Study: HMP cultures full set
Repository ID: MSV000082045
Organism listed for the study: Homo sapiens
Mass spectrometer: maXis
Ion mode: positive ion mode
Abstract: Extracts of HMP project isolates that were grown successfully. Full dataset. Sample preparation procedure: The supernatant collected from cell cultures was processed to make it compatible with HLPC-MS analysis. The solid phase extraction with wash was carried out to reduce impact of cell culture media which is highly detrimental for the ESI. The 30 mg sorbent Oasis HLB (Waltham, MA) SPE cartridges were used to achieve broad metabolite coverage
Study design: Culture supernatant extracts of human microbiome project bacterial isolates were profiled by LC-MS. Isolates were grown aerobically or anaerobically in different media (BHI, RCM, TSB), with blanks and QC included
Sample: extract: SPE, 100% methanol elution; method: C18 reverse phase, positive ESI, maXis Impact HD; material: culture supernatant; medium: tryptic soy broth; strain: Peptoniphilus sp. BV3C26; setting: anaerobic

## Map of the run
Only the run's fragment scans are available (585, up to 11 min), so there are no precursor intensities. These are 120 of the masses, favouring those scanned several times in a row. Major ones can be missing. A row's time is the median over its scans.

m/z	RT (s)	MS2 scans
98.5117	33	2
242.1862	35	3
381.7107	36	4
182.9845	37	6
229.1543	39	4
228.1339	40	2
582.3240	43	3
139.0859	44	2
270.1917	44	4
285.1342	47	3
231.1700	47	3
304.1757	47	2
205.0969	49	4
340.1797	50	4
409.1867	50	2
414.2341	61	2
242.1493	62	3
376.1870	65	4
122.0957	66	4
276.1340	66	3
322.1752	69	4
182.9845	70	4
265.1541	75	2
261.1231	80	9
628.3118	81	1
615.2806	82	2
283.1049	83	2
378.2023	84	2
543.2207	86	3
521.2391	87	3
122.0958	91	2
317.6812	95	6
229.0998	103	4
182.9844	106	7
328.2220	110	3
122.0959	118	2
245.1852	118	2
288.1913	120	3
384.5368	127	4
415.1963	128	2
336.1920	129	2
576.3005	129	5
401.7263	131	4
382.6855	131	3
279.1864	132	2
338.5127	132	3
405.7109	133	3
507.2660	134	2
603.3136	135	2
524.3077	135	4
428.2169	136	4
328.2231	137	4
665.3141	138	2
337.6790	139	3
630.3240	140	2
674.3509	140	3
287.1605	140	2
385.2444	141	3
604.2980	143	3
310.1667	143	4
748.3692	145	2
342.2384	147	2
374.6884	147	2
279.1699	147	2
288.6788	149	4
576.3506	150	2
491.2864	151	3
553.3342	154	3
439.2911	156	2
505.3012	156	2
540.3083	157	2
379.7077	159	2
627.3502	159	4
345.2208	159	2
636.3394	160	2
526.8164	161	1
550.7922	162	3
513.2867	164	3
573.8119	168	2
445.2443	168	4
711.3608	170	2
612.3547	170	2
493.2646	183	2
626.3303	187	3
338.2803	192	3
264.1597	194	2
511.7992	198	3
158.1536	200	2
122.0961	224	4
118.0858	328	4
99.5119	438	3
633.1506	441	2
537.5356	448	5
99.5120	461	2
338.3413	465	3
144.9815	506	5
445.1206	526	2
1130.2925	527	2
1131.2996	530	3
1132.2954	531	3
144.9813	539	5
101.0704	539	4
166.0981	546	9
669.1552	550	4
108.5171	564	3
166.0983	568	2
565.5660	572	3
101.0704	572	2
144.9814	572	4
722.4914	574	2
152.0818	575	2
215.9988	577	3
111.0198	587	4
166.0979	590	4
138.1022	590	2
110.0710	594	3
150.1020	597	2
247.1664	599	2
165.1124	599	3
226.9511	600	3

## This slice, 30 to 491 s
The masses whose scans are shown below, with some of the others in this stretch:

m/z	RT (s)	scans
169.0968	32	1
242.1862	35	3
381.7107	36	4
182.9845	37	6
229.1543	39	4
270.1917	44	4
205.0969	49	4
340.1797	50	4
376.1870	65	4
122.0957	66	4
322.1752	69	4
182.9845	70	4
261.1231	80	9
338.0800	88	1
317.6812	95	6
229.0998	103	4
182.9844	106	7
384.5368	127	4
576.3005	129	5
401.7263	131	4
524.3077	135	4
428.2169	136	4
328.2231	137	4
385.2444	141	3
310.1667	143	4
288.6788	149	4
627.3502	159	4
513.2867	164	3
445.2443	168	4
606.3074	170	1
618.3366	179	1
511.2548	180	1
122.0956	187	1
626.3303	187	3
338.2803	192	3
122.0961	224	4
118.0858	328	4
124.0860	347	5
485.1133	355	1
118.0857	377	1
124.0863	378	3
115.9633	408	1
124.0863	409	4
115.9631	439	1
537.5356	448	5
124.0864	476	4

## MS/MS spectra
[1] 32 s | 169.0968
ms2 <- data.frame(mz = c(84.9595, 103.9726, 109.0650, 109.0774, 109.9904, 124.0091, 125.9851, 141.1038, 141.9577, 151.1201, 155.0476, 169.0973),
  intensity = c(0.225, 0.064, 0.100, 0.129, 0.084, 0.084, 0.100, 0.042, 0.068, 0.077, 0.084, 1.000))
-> Ion formula probably C8H13N2O2+.

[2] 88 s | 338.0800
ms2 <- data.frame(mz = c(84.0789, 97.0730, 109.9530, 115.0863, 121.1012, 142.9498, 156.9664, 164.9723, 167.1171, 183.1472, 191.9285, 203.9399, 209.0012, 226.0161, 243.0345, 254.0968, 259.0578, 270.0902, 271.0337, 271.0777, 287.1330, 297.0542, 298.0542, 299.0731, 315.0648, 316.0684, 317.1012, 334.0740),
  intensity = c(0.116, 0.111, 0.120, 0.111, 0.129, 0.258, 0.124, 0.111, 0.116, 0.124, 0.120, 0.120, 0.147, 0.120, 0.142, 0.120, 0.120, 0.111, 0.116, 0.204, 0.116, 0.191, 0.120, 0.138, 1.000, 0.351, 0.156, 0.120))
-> By mass alone: 121.1012 C9H13+, 115.0863 C5H11N2O+.

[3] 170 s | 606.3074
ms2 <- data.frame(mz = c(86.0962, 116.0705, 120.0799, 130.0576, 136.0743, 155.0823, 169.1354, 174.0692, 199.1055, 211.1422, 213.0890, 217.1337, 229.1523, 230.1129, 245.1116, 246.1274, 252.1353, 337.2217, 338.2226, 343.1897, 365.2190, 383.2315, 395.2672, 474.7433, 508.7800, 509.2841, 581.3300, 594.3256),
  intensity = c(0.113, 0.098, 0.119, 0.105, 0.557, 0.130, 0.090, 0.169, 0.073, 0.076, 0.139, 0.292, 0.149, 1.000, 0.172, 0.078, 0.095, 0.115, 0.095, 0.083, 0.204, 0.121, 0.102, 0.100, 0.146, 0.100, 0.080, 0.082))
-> By mass alone: 116.0705 C5H10NO2+, 86.0962 C5H12N+.

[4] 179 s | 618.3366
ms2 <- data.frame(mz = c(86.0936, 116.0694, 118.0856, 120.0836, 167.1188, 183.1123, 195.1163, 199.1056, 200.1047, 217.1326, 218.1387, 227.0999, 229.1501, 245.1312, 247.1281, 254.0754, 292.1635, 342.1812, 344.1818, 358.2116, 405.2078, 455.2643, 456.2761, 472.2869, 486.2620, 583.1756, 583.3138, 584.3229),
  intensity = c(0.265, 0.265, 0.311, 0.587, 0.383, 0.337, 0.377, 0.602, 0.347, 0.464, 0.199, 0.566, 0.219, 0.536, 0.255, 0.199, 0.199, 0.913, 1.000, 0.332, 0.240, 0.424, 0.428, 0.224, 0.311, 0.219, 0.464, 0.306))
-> By mass alone: 118.0856 C5H12NO2+, 116.0694 C5H10NO2+.

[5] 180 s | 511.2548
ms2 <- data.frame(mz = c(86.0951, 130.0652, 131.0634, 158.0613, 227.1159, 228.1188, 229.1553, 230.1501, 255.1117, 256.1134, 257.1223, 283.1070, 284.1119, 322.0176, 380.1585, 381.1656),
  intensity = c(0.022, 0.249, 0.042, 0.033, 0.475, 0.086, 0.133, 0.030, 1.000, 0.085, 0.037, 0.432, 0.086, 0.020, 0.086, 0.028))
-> C27H35N4O6+; most likely C27H34N4O6 as [M+H]+. No structure assigned.

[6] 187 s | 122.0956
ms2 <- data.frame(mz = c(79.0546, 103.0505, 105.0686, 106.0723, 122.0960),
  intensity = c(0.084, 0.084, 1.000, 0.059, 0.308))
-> The ion is C8H12N+.

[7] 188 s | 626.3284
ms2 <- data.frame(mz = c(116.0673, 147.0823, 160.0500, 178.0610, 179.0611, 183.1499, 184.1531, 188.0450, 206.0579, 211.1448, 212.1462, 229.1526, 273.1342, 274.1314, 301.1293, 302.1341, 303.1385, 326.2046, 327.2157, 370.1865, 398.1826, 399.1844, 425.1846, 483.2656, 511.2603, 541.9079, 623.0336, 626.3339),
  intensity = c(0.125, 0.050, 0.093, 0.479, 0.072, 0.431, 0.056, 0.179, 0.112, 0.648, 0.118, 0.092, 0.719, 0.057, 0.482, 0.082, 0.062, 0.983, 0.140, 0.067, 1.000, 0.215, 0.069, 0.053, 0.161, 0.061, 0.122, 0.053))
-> C31H44N7O7+; most likely C31H43N7O7 as [M+H]+. No structure assigned. Likely class: Carboxylic acids and derivatives.

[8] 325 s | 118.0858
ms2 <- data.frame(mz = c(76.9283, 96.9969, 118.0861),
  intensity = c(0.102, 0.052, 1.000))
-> Ion formula probably C5H12NO2+. This scan alone may not settle the call.

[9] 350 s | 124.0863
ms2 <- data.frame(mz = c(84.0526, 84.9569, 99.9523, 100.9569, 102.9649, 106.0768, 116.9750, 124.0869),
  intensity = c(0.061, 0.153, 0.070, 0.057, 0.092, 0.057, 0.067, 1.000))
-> Ion formula probably C6H10N3+. This scan alone may not settle the call.

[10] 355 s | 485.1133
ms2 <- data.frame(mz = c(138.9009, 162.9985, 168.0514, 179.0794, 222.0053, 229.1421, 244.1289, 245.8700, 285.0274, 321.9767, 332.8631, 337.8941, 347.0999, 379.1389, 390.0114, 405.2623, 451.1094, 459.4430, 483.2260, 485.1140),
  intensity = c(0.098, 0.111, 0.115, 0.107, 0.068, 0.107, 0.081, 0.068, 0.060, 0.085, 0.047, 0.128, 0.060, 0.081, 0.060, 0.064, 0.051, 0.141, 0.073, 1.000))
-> Ion formula probably C23H21F3N2NaO3S+. Another ion of the same compound would help confirm this.

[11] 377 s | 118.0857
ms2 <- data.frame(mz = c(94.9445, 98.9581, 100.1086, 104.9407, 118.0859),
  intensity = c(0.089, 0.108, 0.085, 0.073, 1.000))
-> Ion formula probably C5H12NO2+.

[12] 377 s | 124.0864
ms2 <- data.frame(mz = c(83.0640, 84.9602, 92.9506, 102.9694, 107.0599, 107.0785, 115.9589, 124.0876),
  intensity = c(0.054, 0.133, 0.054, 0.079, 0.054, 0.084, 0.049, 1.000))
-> Neutral losses: NH3 to 107.0599. C6H10N3+; most likely C6H9N3 as [M+H]+. No structure assigned.

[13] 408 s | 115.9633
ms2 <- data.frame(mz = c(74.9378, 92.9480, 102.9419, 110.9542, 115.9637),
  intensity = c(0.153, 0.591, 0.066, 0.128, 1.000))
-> Reads as inorganic or metal-containing ion.

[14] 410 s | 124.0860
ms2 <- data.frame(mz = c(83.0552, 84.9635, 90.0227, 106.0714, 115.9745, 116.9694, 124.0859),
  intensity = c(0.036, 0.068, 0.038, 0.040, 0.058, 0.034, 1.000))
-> Ion formula probably C6H10N3+. This scan alone may not settle the call.

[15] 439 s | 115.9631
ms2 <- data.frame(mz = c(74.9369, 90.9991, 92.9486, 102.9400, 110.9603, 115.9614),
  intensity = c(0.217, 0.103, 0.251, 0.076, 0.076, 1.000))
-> Reads as inorganic or metal-containing ion.

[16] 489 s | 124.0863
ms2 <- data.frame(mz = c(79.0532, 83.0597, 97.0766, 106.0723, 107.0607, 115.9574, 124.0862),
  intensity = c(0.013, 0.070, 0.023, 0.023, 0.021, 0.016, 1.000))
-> The ion is C6H10N3+. Likely class: Diazines.

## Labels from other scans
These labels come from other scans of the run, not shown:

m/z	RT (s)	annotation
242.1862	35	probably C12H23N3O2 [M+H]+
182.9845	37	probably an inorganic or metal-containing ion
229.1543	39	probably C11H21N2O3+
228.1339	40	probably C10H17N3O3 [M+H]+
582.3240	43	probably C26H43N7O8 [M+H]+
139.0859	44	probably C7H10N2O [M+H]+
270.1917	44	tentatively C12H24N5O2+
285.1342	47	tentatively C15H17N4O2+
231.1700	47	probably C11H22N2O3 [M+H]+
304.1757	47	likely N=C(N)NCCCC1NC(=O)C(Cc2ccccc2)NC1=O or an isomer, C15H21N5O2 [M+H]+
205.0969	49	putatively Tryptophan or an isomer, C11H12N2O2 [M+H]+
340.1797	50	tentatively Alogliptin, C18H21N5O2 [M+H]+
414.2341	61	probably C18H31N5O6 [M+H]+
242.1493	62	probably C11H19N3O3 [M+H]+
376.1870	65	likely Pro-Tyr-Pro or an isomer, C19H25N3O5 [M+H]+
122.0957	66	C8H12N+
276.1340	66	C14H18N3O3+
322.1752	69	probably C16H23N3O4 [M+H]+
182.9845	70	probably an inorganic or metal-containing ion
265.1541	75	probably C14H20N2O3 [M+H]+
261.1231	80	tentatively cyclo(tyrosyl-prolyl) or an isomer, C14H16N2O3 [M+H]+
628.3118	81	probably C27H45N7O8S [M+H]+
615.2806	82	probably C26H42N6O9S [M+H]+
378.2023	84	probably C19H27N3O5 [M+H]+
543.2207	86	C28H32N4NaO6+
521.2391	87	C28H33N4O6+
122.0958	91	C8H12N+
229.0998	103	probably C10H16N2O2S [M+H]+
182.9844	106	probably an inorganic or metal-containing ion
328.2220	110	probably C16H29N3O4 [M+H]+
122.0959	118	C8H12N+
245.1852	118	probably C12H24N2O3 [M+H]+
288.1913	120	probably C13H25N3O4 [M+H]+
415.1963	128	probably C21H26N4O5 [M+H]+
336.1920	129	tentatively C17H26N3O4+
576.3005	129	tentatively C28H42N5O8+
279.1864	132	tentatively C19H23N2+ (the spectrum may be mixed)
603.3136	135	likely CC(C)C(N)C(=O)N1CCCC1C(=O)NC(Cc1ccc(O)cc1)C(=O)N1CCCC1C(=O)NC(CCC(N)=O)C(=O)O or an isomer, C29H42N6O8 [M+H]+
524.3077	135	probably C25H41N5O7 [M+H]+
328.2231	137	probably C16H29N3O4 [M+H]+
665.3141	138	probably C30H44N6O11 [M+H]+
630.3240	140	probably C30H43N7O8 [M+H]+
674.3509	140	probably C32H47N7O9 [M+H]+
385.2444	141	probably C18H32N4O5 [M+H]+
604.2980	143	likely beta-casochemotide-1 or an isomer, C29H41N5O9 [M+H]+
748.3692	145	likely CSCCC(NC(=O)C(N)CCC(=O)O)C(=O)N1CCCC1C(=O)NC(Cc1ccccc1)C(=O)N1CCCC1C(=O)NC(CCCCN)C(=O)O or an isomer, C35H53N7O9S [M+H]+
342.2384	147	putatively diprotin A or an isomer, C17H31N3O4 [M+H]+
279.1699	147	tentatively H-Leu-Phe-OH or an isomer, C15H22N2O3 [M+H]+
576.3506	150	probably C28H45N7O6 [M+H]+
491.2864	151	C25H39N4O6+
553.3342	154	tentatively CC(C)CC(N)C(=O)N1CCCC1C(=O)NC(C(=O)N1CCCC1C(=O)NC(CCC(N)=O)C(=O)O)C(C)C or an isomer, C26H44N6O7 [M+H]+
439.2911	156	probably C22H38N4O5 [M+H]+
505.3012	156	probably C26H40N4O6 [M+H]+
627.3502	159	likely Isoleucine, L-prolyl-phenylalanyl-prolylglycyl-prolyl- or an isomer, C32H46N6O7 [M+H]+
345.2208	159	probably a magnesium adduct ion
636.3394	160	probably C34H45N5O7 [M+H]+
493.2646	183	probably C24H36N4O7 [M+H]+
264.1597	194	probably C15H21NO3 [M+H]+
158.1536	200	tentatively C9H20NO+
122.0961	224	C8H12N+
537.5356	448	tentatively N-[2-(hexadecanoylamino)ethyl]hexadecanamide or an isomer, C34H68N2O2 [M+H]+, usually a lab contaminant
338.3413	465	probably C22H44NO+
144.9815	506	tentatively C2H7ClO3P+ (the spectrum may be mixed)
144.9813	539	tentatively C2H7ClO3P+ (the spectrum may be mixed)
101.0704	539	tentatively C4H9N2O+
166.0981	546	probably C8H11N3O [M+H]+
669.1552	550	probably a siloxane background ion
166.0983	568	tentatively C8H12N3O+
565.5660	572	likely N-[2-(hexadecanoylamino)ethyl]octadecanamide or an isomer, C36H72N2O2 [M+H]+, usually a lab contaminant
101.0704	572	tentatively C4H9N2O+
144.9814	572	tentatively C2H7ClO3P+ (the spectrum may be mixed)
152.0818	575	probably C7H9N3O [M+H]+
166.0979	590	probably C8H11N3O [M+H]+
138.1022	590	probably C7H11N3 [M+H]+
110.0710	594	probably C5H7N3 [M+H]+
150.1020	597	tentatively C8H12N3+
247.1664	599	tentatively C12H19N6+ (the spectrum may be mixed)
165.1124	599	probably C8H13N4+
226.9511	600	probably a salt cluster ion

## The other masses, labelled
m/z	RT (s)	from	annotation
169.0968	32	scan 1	tentatively C8H13N2O2+
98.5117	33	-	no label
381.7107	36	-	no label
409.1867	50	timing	probably [2M+H]+ of the molecule that gives 205.0969 (putatively Tryptophan or an isomer)
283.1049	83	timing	probably [M+Na]+ of the molecule that gives 261.1231 (tentatively cyclo(tyrosyl-prolyl) or an isomer)
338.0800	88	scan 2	no label
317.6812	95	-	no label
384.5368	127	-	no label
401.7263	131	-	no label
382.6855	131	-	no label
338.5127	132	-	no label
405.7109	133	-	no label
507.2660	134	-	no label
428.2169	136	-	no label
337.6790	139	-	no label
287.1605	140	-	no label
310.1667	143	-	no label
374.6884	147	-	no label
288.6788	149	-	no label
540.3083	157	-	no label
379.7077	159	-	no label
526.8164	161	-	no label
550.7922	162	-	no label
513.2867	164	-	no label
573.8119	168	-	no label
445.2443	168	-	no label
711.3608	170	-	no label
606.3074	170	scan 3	no label
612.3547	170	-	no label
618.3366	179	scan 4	no label
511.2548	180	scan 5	probably C27H34N4O6 [M+H]+
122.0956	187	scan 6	C8H12N+
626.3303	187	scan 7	probably C31H43N7O7 [M+H]+
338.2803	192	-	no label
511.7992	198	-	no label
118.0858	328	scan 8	tentatively C5H12NO2+
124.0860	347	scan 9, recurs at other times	tentatively C6H10N3+ (perhaps background, or a peak's tail)
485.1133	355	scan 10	tentatively C23H21F3N2NaO3S+
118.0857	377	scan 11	tentatively C5H12NO2+
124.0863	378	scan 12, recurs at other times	probably C6H9N3 [M+H]+ (perhaps background, or a peak's tail)
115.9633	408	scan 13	probably an inorganic or metal-containing ion
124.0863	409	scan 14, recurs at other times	tentatively C6H10N3+ (perhaps background, or a peak's tail)
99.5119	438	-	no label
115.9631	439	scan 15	probably an inorganic or metal-containing ion
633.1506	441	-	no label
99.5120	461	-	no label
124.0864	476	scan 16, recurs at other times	C6H10N3+ (perhaps background, or a peak's tail)
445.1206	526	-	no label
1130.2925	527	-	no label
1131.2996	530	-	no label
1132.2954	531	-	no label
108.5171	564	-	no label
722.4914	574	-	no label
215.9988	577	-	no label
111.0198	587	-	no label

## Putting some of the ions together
- At 49 s, 2 masses probably come from one molecule, putatively Tryptophan or an isomer (C11H12N2O2): 205.0969 [M+H]+ and 409.1867 [2M+H]+.
- At 80 s, 2 masses probably come from one molecule, tentatively cyclo(tyrosyl-prolyl) or an isomer (C14H16N2O3): 261.1231 [M+H]+ and 283.1049 [M+Na]+.